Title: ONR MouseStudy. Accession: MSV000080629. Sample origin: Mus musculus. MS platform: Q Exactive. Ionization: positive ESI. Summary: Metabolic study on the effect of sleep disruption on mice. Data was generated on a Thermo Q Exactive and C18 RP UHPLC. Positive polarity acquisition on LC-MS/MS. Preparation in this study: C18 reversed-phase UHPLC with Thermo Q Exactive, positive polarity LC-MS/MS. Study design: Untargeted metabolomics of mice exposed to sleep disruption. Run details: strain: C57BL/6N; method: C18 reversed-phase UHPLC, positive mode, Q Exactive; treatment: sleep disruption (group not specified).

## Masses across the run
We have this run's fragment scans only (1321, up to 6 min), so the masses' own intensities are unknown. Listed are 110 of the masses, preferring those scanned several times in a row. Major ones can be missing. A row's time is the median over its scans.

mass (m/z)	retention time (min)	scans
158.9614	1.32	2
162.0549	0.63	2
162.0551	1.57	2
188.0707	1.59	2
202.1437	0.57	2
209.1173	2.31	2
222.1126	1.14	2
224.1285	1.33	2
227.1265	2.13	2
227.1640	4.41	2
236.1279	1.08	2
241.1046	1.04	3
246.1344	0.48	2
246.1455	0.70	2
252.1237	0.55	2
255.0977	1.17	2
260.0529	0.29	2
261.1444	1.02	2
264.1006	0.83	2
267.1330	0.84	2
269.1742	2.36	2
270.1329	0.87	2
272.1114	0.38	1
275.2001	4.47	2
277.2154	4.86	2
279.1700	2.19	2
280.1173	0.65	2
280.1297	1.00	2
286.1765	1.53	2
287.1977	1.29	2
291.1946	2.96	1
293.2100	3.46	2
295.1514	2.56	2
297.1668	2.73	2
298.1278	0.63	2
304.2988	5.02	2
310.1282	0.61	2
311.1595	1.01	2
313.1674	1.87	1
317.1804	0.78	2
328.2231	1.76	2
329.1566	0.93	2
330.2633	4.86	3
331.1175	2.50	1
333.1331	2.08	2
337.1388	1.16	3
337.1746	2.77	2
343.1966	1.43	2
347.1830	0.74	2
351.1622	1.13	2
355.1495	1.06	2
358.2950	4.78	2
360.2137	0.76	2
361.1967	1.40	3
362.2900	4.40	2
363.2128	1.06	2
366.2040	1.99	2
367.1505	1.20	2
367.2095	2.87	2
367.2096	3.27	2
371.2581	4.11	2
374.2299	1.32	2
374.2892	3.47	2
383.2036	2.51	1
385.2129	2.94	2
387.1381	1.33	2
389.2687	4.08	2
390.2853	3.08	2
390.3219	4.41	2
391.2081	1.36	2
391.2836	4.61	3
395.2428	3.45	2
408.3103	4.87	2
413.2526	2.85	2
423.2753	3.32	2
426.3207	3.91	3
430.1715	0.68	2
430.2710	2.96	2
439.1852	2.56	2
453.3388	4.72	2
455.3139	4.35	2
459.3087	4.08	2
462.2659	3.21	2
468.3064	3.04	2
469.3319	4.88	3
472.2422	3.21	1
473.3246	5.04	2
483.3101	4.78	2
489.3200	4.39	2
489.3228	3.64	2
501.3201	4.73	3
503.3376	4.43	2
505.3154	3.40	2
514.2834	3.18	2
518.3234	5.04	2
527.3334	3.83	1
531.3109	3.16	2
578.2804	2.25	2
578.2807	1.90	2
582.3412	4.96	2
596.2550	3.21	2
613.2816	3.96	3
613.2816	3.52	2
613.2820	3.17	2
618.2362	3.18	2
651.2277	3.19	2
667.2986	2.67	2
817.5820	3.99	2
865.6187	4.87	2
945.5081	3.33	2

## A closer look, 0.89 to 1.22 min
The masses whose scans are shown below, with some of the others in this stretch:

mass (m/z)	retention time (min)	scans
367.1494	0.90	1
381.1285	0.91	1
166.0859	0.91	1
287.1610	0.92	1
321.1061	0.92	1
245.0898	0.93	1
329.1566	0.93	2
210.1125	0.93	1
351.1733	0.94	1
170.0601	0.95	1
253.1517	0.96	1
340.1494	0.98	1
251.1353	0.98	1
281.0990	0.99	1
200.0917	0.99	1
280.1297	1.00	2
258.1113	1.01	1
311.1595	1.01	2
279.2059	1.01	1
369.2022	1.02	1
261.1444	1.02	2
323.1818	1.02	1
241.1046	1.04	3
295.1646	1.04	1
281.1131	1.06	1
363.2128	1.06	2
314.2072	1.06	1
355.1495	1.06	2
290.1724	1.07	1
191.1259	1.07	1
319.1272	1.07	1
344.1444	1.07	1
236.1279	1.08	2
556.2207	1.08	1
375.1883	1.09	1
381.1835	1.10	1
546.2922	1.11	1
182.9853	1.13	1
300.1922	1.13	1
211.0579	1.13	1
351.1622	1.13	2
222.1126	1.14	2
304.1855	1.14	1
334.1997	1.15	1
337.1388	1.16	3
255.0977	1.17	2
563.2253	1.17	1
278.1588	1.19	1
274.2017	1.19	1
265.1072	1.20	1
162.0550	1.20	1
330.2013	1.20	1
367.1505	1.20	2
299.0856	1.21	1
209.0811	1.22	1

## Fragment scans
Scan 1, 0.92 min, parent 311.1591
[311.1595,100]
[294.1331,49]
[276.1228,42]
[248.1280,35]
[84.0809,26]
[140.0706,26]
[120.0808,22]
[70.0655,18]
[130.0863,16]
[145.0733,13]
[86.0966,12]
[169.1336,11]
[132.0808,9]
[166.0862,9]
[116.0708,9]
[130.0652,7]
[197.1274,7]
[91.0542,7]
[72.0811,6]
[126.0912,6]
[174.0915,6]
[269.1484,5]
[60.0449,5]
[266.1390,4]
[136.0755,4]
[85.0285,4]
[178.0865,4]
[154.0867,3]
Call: Best ion formula, uncertain: C15H23N2O5+. A better scan would help confirm this.
Fragment ions:
60.0449 = C2H6NO+
70.0655 = C4H8N+
72.0811 = C4H10N+
84.0809 = C5H10N+
85.0285 = C4H5O2+
86.0966 = C5H12N+
91.0542 = C7H7+
116.0708 = C5H10NO2+
120.0808 = C8H10N+
126.0912 = C7H12NO+
130.0652 = C9H8N+
130.0863 = C6H12NO2+
132.0808 = C9H10N+
136.0755 = C8H10NO+
140.0706 = C7H10NO2+
154.0867 = C8H12NO2+
166.0862 = C9H12NO2+
169.1336 = C9H17N2O+
174.0915 = C11H12NO+
178.0865 = C10H12NO2+
197.1274 = C10H17N2O2+
248.1280 = C14H18NO3+ (loss of CH5NO2)
266.1390 = C14H20NO4+ (loss of CH3NO)
269.1484 = C13H21N2O4+ (loss of C2H2O)
276.1228 = C15H18NO4+ (loss of H2O + NH3)
294.1331 = C15H20NO5+ (loss of NH3)
311.1595 = C15H23N2O5+ (precursor)

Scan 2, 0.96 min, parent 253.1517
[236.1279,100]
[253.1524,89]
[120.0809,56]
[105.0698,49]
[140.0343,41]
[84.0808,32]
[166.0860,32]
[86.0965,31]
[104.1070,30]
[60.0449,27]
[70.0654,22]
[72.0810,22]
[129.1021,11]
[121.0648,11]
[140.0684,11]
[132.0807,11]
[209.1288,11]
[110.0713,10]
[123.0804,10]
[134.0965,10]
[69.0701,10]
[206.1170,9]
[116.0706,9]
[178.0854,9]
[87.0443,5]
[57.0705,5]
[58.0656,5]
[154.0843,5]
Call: Best ion formula, uncertain: C11H22N2NaO3+.
Fragment ions:
57.0705 = C4H9+
58.0656 = C3H8N+
60.0449 = C2H6NO+
69.0701 = C5H9+
70.0654 = C4H8N+
72.0810 = C4H10N+
84.0808 = C5H10N+
86.0965 = C5H12N+
87.0443 = C4H7O2+
104.1070 = C5H14NO+
105.0698 = C8H9+
116.0706 = C5H10NO2+
120.0809 = C8H10N+
121.0648 = C8H9O+
123.0804 = C8H11O+
129.1021 = C6H13N2O+
132.0807 = C9H10N+
134.0965 = C9H12N+
140.0684 = C5H11NNaO2+
154.0843 = C6H13NNaO2+ (loss of C5H9NO)
166.0860 = C9H12NO2+
253.1524 = C11H22N2NaO3+ (precursor)

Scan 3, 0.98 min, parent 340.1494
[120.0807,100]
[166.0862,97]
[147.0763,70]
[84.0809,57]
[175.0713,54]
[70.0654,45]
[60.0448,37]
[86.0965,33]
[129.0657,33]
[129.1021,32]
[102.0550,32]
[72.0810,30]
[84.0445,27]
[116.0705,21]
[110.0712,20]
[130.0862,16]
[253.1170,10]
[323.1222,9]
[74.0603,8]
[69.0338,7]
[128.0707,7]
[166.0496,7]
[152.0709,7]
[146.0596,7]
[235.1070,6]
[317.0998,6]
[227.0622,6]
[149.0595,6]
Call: [M+H]+ of C15H21N3O6; a weak lead is Ser-Ser-Phe, NC(CO)C(=O)NC(CO)C(=O)NC(Cc1ccccc1)C(=O)O or something close to it. Class: Polypeptides.
Fragment ions:
60.0448 = C2H6NO+
69.0338 = C4H5O+
70.0654 = C4H8N+
72.0810 = C4H10N+
74.0603 = C3H8NO+
84.0445 = C4H6NO+
84.0809 = C5H10N+
86.0965 = C5H12N+
102.0550 = C4H8NO2+
110.0712 = C5H8N3+
116.0705 = C5H10NO2+
120.0807 = C8H10N+
128.0707 = C6H10NO2+
129.0657 = C5H9N2O2+
129.1021 = C6H13N2O+
130.0862 = C6H12NO2+
146.0596 = C9H8NO+
147.0763 = C5H11N2O3+
149.0595 = C9H9O2+
152.0709 = C8H10NO2+
166.0496 = C8H8NO3+
166.0862 = C9H12NO2+
175.0713 = C6H11N2O4+
235.1070 = C12H15N2O3+
253.1170 = C12H17N2O4+ (loss of C3H5NO2)
323.1222 = C15H19N2O6+ (loss of NH3)

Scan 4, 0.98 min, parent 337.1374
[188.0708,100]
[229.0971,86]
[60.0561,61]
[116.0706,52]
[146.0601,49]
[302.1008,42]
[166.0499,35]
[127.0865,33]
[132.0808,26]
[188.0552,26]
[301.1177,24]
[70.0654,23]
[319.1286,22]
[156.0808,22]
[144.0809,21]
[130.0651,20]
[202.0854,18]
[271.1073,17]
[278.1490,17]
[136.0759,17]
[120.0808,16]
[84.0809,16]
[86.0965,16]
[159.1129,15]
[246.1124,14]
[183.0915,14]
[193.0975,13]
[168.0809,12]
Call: C16H21N2O6+; most likely C16H20N2O6 as [M+H]+. No structure assigned. Class: Carboxylic acids and derivatives. A better scan would help confirm this.
Fragment ions:
70.0654 = C4H8N+
84.0809 = C5H10N+
86.0965 = C5H12N+
116.0706 = C5H10NO2+
120.0808 = C8H10N+
127.0865 = C6H11N2O+
130.0651 = C9H8N+
132.0808 = C9H10N+
136.0759 = C8H10NO+
144.0809 = C10H10N+
146.0601 = C9H8NO+
156.0808 = C11H10N+
159.1129 = C7H15N2O2+
166.0499 = C8H8NO3+
168.0809 = C12H10N+
183.0915 = C12H11N2+
188.0552 = C7H10NO5+
188.0708 = C11H10NO2+
193.0975 = C10H13N2O2+
202.0854 = C12H12NO2+
229.0971 = C13H13N2O2+
246.1124 = C14H16NO3+ (loss of C2H5NO3)
271.1073 = C15H15N2O3+
301.1177 = C16H17N2O4+ (loss of 2 H2O)
302.1008 = C16H16NO5+ (loss of H2O + NH3)
319.1286 = C16H19N2O5+ (loss of H2O)

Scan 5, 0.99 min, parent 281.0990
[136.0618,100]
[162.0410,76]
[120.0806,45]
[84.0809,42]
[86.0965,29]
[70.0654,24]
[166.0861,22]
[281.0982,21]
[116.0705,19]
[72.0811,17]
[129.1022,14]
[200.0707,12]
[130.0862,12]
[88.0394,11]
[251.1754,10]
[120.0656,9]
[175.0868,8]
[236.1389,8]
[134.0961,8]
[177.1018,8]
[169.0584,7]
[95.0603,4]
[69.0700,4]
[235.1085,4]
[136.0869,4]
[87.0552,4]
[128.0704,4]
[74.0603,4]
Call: [M+H]+ of C10H12N6O4, probably 3-hydroxy-2-(7H-purin-6-ylcarbamoylamino)butanoic acid, CC(O)C(NC(=O)Nc1ncnc2nc[nH]c12)C(=O)O. Class: Carboxylic acids and derivatives.
Structure candidates for C10H12N6O4 [M+H]+, most likely first:
3-hydroxy-2-(7H-purin-6-ylcarbamoylamino)butanoic acid, CC(O)C(NC(=O)Nc1ncnc2nc[nH]c12)C(=O)O, p=0.73
other, p=0.27
Fragment ions:
69.0700 = C5H9+
70.0654 = C4H8N+
72.0811 = C4H10N+
84.0809 = C5H10N+
88.0394 = C3H6NO2+
95.0603 = C5H7N2+
116.0705 = C5H10NO2+
120.0656 = C4H10NO3+
136.0618 = C5H6N5+ protonated adenine
136.0869 = C7H10N3+
162.0410 = C6H4N5O+
281.0982 = C10H13N6O4+ (precursor)

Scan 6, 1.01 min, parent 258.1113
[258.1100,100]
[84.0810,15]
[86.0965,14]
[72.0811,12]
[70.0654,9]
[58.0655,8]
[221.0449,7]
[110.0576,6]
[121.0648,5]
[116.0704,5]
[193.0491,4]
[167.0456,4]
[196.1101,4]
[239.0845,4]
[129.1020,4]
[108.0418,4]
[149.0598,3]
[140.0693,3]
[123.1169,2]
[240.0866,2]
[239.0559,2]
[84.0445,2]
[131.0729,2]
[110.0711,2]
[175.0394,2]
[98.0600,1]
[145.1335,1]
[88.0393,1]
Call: C13H17NNaO3+; most likely C13H17NO3 as [M+Na]+. No structure assigned. Another ion of the same compound would help confirm this.
Fragment ions:
58.0655 = C3H8N+
70.0654 = C4H8N+
72.0811 = C4H10N+
84.0445 = C4H6NO+
84.0810 = C5H10N+
86.0965 = C5H12N+
88.0393 = C3H6NO2+
98.0600 = C5H8NO+
108.0418 = C4H7NNaO+
110.0576 = C4H9NNaO+
116.0704 = C5H10NO2+
121.0648 = C8H9O+
123.1169 = C9H15+
131.0729 = C9H9N+•
140.0693 = C5H11NNaO2+
149.0598 = C9H9O2+
167.0456 = C10H8NaO+ (loss of C3H9NO2)
175.0394 = C10H7O3+
196.1101 = C12H15NNa+ (loss of CH2O3)
258.1100 = C13H17NNaO3+ (precursor)

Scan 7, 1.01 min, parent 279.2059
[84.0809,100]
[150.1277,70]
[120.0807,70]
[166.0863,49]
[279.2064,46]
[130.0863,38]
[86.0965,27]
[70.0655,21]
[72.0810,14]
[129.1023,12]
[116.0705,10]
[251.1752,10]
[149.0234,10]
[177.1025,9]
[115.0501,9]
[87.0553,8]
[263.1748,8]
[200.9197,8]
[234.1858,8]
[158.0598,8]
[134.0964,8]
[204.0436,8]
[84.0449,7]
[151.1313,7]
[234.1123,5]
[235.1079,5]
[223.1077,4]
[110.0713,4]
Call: Tentative formulas, best first: C16H27N2O2+ 0.34. By mass alone: 150.1277 C10H16N+, 134.0964 C9H12N+, 120.0807 C8H10N+, 116.0705 C5H10NO2+, 87.0553 C3H7N2O+, 86.0965 C5H12N+, 84.0809 C5H10N+, 84.0449 C4H6NO+, 72.0810 C4H10N+, 70.0655 C4H8N+. Possible markers: 120.0807 (phenylalanine immonium), 86.0965 (leucine or isoleucine immonium), 84.0809 (lysine or pipecolate immonium).

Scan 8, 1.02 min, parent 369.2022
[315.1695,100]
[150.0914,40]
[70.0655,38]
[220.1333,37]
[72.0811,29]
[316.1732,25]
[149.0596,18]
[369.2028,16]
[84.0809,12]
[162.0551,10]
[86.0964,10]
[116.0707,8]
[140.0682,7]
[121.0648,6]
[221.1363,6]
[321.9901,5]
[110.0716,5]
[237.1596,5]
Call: Tentative formulas, best first: C18H29N2O6+ 0.62. The first would be C18H28N2O6 as [M+H]+. Under C18H29N2O6+: assigned ions: 315.1695 C18H23N2O3+, 237.1596 C13H21N2O2+, 220.1333 C13H18NO2+, 162.0551 C9H8NO2+, 150.0914 C9H12NO+, 149.0596 C9H9O2+, 121.0648 C8H9O+, 116.0707 C5H10NO2+, 86.0964 C5H12N+, 84.0809 C5H10N+, 72.0811 C4H10N+, 70.0655 C4H8N+. Precursor loses 3 H2O to 315.1695.

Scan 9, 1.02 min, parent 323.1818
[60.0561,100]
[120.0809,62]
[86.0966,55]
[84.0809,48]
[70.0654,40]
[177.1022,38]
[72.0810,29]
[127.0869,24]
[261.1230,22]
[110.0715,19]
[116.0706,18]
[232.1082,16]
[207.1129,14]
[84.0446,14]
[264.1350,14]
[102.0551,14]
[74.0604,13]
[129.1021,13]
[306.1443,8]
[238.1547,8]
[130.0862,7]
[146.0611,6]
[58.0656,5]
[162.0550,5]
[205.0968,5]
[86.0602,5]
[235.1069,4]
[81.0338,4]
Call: By mass alone: 120.0809 C8H10N+, 116.0706 C5H10NO2+, 102.0551 C4H8NO2+, 86.0966 C5H12N+, 84.0809 C5H10N+, 84.0446 C4H6NO+, 74.0604 C3H8NO+, 72.0810 C4H10N+, 70.0654 C4H8N+, 58.0656 C3H8N+. Possible markers: 120.0809 (phenylalanine immonium), 86.0966 (leucine or isoleucine immonium), 84.0809 (lysine or pipecolate immonium).

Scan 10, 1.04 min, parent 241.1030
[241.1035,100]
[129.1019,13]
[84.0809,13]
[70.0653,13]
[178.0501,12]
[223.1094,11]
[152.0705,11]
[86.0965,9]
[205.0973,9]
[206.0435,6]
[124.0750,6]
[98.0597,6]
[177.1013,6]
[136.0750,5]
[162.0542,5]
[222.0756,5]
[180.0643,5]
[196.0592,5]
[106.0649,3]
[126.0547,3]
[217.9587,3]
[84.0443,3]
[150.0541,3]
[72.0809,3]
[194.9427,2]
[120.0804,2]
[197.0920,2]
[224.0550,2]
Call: No confident match or formula.

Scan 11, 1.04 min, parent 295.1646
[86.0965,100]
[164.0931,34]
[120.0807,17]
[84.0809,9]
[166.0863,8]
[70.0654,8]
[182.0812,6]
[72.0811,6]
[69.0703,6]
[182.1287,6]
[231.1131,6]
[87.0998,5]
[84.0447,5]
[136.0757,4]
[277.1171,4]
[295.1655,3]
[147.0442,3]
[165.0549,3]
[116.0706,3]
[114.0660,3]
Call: C15H23N2O4+; most likely C15H22N2O4 as [M+H]+. No structure assigned. Class: Carboxylic acids and derivatives.
Structure candidates for C15H22N2O4 [M+H]+, most likely first:
Ile-Tyr, CCC(C)C(N)C(=O)NC(Cc1ccc(O)cc1)C(=O)O, p=0.27
H-Leu-Tyr-OH, CC(C)CC(N)C(=O)NC(Cc1ccc(O)cc1)C(=O)O, p=0.11
other, p=0.62
Fragment ions:
69.0703 = C5H9+
70.0654 = C4H8N+
72.0811 = C4H10N+
84.0447 = C4H6NO+
84.0809 = C5H10N+
86.0965 = C5H12N+
120.0807 = C8H10N+
166.0863 = C9H12NO2+
182.0812 = C9H12NO3+
231.1131 = C13H15N2O2+
295.1655 = C15H23N2O4+ (precursor)

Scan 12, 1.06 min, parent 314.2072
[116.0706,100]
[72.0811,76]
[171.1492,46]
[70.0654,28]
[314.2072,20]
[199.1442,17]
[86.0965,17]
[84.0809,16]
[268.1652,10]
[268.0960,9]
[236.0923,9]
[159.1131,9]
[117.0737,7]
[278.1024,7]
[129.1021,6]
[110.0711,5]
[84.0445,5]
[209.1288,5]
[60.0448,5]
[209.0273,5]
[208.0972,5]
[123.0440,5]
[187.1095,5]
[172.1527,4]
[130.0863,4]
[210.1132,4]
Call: [M+H]+ of C15H27N3O4; a weak lead is Val-Val-Pro, CC(C)C(N)C(=O)NC(C(=O)N1CCCC1C(=O)O)C(C)C or something close to it. Class: Carboxylic acids and derivatives.
Fragment ions:
60.0448 = C2H6NO+
70.0654 = C4H8N+
72.0811 = C4H10N+
84.0445 = C4H6NO+
84.0809 = C5H10N+
86.0965 = C5H12N+
110.0711 = C5H8N3+
116.0706 = C5H10NO2+
123.0440 = C7H7O2+
129.1021 = C6H13N2O+
130.0863 = C6H12NO2+
159.1131 = C7H15N2O2+
171.1492 = C9H19N2O+
199.1442 = C10H19N2O2+
209.1288 = C11H17N2O2+
268.1652 = C13H22N3O3+ (loss of C2H6O)
314.2072 = C15H28N3O4+ (precursor)

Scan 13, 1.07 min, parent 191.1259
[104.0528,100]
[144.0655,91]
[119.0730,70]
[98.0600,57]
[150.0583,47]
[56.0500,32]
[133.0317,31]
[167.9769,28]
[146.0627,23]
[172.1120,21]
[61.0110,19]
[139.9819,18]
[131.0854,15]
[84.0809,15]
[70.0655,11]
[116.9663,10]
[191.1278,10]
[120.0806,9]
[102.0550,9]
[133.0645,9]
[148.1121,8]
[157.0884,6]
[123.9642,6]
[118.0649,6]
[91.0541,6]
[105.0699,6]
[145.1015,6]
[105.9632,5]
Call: By mass alone: 84.0809 C5H10N+, 70.0655 C4H8N+, 56.0500 C3H6N+. Possible markers: 84.0809 (lysine or pipecolate immonium).

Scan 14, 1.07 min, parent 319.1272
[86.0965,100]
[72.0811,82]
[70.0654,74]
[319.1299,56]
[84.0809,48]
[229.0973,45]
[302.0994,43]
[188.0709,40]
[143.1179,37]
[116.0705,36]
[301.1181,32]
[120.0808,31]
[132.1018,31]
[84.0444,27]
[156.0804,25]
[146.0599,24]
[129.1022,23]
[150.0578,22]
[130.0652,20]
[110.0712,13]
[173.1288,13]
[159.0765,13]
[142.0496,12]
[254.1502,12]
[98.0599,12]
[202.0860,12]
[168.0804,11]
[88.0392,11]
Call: Tentative formulas, best first: C16H19N2O5+ 0.78; C17H17F2N2O2+ 0.10. The first would be C16H18N2O5 as [M+H]+. Under C16H19N2O5+: peaks explained: 301.1181 C16H17N2O4+, 229.0973 C13H13N2O2+, 202.0860 C12H12NO2+, 188.0709 C11H10NO2+, 168.0804 C12H10N+, 159.0765 C6H11N2O3+, 156.0804 C11H10N+, 146.0599 C9H8NO+, 142.0496 C6H8NO3+, 132.1018 C6H14NO2+, 130.0652 C9H8N+, 129.1022 C6H13N2O+, 120.0808 C8H10N+, 116.0705 C5H10NO2+, 98.0599 C5H8NO+, 88.0392 C3H6NO2+, 86.0965 C5H12N+, 84.0809 C5H10N+, 84.0444 C4H6NO+, 72.0811 C4H10N+, 70.0654 C4H8N+. Precursor loses NH3 to 302.0994, H2O to 301.1181.

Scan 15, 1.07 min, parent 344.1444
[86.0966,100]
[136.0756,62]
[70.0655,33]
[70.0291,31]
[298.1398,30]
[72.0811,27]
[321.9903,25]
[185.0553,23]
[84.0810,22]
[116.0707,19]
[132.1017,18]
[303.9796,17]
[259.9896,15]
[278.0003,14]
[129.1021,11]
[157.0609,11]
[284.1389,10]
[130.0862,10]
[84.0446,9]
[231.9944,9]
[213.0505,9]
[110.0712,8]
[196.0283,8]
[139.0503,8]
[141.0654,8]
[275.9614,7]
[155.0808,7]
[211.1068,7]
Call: Best ion formula, uncertain: C14H22N3O7+. A better scan would help confirm this.
Fragment ions:
70.0291 = C3H4NO+
70.0655 = C4H8N+
72.0811 = C4H10N+
84.0446 = C4H6NO+
84.0810 = C5H10N+
86.0966 = C5H12N+
110.0712 = C5H8N3+
116.0707 = C5H10NO2+
129.1021 = C6H13N2O+
130.0862 = C6H12NO2+
132.1017 = C6H14NO2+
136.0756 = C8H10NO+
139.0503 = C6H7N2O2+
141.0654 = C6H9N2O2+
155.0808 = C7H11N2O2+
157.0609 = C6H9N2O3+
185.0553 = C7H9N2O4+
211.1068 = C10H15N2O3+
213.0505 = C8H9N2O5+
298.1398 = C13H20N3O5+ (loss of CH2O2)

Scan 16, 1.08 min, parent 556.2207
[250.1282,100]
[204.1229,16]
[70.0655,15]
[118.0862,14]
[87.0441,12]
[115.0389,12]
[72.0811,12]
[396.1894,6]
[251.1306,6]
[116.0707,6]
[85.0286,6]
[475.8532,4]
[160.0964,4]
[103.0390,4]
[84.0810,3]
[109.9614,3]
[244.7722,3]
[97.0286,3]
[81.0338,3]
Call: Best ion formula, uncertain: C28H31N5NaO6+. Another ion of the same compound would help confirm this.
Fragment ions:
70.0655 = C4H8N+
72.0811 = C4H10N+
85.0286 = C4H5O2+
87.0441 = C4H7O2+
115.0389 = C5H7O3+
116.0707 = C5H10NO2+
118.0862 = C5H12NO2+

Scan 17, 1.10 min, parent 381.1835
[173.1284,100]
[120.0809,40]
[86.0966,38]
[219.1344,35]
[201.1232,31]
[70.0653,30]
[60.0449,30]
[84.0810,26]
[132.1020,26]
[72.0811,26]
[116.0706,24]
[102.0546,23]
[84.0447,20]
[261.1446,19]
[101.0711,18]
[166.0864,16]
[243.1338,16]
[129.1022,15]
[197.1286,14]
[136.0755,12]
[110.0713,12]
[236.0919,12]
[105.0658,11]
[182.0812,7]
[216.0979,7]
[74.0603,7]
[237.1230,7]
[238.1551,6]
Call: C15H29N2O9+; most likely C15H28N2O9 as [M+H]+. No structure assigned. Class: Carboxylic acids and derivatives. A better scan would help confirm this.
Fragment ions:
60.0449 = C2H6NO+
70.0653 = C4H8N+
72.0811 = C4H10N+
74.0603 = C3H8NO+
84.0447 = C4H6NO+
84.0810 = C5H10N+
86.0966 = C5H12N+
101.0711 = C4H9N2O+
102.0546 = C4H8NO2+
105.0658 = C3H9N2O2+
116.0706 = C5H10NO2+
120.0809 = C8H10N+
129.1022 = C6H13N2O+
132.1020 = C6H14NO2+
136.0755 = C8H10NO+
166.0864 = C9H12NO2+
173.1284 = C8H17N2O2+
182.0812 = C9H12NO3+
197.1286 = C10H17N2O2+
201.1232 = C9H17N2O3+
219.1344 = C9H19N2O4+
236.0919 = C12H14NO4+
237.1230 = C12H17N2O3+
243.1338 = C11H19N2O4+
261.1446 = C11H21N2O5+

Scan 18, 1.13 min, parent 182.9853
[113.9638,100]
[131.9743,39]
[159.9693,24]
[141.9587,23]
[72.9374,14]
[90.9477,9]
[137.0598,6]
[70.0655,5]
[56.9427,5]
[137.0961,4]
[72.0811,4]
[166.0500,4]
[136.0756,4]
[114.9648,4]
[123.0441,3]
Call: Likely inorganic or metal-containing ion.

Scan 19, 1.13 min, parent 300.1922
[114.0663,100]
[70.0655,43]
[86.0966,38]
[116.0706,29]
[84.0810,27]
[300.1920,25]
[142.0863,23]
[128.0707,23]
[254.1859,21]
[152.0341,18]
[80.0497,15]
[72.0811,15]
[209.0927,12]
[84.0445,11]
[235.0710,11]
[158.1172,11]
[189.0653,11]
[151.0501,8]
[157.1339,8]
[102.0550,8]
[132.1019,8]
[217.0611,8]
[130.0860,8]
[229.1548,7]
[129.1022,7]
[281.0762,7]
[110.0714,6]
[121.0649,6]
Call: C14H26N3O4+; most likely C14H25N3O4 as [M+H]+. No structure assigned. A better scan would help confirm this.
Structure candidates for C14H25N3O4 [M+H]+, most likely first:
Ala-Ile-Pro, CCC(C)C(NC(=O)C(C)N)C(=O)N1CCCC1C(=O)O, p=0.11
other, p=0.89
Fragment ions:
70.0655 = C4H8N+
72.0811 = C4H10N+
80.0497 = C5H6N+
84.0445 = C4H6NO+
84.0810 = C5H10N+
86.0966 = C5H12N+
102.0550 = C4H8NO2+
110.0714 = C5H8N3+
114.0663 = C4H8N3O+
121.0649 = C8H9O+
128.0707 = C6H10NO2+
129.1022 = C6H13N2O+
130.0860 = C6H12NO2+
132.1019 = C6H14NO2+
142.0863 = C7H12NO2+
151.0501 = C7H7N2O2+
152.0341 = C7H6NO3+
157.1339 = C8H17N2O+
158.1172 = C8H16NO2+
229.1548 = C11H21N2O3+ (loss of C3H5NO)
254.1859 = C13H24N3O2+ (loss of CH2O2)
300.1920 = C14H26N3O4+ (precursor)

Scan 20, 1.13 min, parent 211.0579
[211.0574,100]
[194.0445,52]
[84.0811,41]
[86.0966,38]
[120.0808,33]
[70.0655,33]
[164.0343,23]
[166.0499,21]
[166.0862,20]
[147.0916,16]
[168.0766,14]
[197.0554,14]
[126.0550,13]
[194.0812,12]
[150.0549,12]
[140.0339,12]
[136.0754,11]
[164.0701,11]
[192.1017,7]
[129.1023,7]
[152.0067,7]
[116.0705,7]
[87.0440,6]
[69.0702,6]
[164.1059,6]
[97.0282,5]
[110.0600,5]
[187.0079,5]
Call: By mass alone: 140.0339 C6H6NO3+, 87.0440 C4H7O2+, 69.0702 C5H9+.

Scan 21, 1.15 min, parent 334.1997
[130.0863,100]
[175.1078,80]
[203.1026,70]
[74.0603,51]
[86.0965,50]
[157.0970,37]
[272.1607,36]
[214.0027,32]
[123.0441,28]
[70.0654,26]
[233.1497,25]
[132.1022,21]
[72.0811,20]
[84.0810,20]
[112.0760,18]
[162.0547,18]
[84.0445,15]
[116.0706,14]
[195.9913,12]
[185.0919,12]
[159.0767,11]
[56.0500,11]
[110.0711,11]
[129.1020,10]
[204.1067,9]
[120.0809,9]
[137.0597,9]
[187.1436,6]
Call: [M+H]+ of C14H27N3O6; a weak lead is Thr-Thr-Leu, CC(C)CC(NC(=O)C(NC(=O)C(N)C(C)O)C(C)O)C(=O)O or something close to it. Class: Polypeptides.
Structure candidates for C14H27N3O6 [M+H]+, most likely first:
Thr-Thr-Leu, CC(C)CC(NC(=O)C(NC(=O)C(N)C(C)O)C(C)O)C(=O)O, p=0.15
Thr-Thr-Ile, CCC(C)C(NC(=O)C(NC(=O)C(N)C(C)O)C(C)O)C(=O)O, p=0.11
other, p=0.74
Fragment ions:
56.0500 = C3H6N+
70.0654 = C4H8N+
72.0811 = C4H10N+
74.0603 = C3H8NO+
84.0445 = C4H6NO+
84.0810 = C5H10N+
86.0965 = C5H12N+
110.0711 = C5H8N3+
112.0760 = C6H10NO+
116.0706 = C5H10NO2+
120.0809 = C8H10N+
123.0441 = C7H7O2+
129.1020 = C6H13N2O+
130.0863 = C6H12NO2+
132.1022 = C6H14NO2+
137.0597 = C8H9O2+
157.0970 = C7H13N2O2+
159.0767 = C6H11N2O3+
162.0547 = C9H8NO2+
175.1078 = C7H15N2O3+
185.0919 = C8H13N2O3+
187.1436 = C9H19N2O2+
203.1026 = C8H15N2O4+
233.1497 = C10H21N2O4+
272.1607 = C12H22N3O4+ (loss of C2H6O2)

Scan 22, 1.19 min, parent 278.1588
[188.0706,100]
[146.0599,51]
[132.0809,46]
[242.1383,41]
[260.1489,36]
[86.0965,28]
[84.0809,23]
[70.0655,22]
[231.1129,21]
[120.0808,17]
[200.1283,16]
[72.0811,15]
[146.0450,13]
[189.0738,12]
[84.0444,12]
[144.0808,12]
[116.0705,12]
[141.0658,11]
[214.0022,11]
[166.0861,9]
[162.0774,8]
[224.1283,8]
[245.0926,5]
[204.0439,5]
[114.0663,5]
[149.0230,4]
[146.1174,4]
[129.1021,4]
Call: Best ion formula, uncertain: C12H24NO6+.
Fragment ions:
70.0655 = C4H8N+
72.0811 = C4H10N+
84.0444 = C4H6NO+
84.0809 = C5H10N+
86.0965 = C5H12N+
116.0705 = C5H10NO2+
120.0808 = C8H10N+
132.0809 = C9H10N+
144.0808 = C10H10N+
146.0450 = C5H8NO4+
146.0599 = C9H8NO+
146.1174 = C7H16NO2+
149.0230 = C8H5O3+
166.0861 = C9H12NO2+
200.1283 = C10H18NO3+ (loss of C2H6O3)
224.1283 = C12H18NO3+ (loss of 3 H2O)
242.1383 = C12H20NO4+ (loss of 2 H2O)
260.1489 = C12H22NO5+ (loss of H2O)

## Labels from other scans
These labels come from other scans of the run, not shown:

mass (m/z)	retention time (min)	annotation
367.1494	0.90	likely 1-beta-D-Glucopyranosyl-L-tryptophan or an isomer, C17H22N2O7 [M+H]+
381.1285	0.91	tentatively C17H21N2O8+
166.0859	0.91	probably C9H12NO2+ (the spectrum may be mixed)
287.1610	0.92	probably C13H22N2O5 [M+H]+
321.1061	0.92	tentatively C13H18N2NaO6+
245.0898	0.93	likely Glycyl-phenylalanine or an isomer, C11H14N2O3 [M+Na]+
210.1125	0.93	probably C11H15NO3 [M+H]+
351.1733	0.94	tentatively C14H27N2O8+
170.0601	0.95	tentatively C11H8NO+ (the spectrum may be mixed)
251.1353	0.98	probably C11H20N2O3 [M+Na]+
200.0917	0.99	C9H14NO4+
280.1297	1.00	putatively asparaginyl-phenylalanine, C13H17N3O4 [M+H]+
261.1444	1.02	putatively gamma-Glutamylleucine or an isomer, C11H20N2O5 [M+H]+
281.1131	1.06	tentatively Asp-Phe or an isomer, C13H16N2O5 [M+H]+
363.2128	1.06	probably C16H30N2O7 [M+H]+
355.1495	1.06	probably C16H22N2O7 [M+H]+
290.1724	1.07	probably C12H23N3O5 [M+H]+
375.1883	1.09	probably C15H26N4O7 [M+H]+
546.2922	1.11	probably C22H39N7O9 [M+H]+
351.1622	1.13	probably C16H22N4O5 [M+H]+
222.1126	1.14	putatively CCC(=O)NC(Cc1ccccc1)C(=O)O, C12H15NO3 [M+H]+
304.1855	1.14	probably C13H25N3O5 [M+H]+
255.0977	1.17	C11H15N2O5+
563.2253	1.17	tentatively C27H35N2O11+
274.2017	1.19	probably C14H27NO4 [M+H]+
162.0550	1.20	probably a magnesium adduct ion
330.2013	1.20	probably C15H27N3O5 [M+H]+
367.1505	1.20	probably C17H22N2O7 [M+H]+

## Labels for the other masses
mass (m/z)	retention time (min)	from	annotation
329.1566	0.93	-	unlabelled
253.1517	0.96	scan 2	tentatively C11H22N2NaO3+
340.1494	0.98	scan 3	tentatively Ser-Ser-Phe or an isomer, C15H21N3O6 [M+H]+
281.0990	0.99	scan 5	likely 3-hydroxy-2-(7H-purin-6-ylcarbamoylamino)butanoic acid, C10H12N6O4 [M+H]+
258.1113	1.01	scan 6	probably C13H17NO3 [M+Na]+
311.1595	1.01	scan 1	tentatively C15H23N2O5+
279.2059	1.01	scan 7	unlabelled
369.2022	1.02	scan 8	unlabelled
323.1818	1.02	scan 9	unlabelled
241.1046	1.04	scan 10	unlabelled
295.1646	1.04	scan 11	probably C15H22N2O4 [M+H]+
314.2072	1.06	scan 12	tentatively Val-Val-Pro or an isomer, C15H27N3O4 [M+H]+
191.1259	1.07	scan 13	unlabelled
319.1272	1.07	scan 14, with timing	probably [M+H-2H2O]+ of the molecule that gives 355.1495 (C16H22N2O7)
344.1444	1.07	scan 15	tentatively C14H22N3O7+
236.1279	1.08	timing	probably [M+H]+ of the molecule that gives 258.1113 (C13H17NO3)
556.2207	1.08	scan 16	tentatively C28H31N5NaO6+
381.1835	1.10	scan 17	probably C15H28N2O9 [M+H]+
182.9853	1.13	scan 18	probably an inorganic or metal-containing ion
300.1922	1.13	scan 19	probably C14H25N3O4 [M+H]+
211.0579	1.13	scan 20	unlabelled
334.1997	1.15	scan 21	tentatively Thr-Thr-Leu or an isomer, C14H27N3O6 [M+H]+
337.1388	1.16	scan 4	probably C16H20N2O6 [M+H]+
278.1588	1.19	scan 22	tentatively C12H24NO6+
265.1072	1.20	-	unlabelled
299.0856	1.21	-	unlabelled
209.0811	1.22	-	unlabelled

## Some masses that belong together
- At 1.01 min, 2 masses probably come from one molecule, C13H17NO3: 258.1113 [M+Na]+ and 236.1279 [M+H]+.
- At 1.06 min, 2 masses probably come from one molecule, C16H22N2O7: 355.1495 [M+H]+ and 319.1272 [M+H-2H2O]+.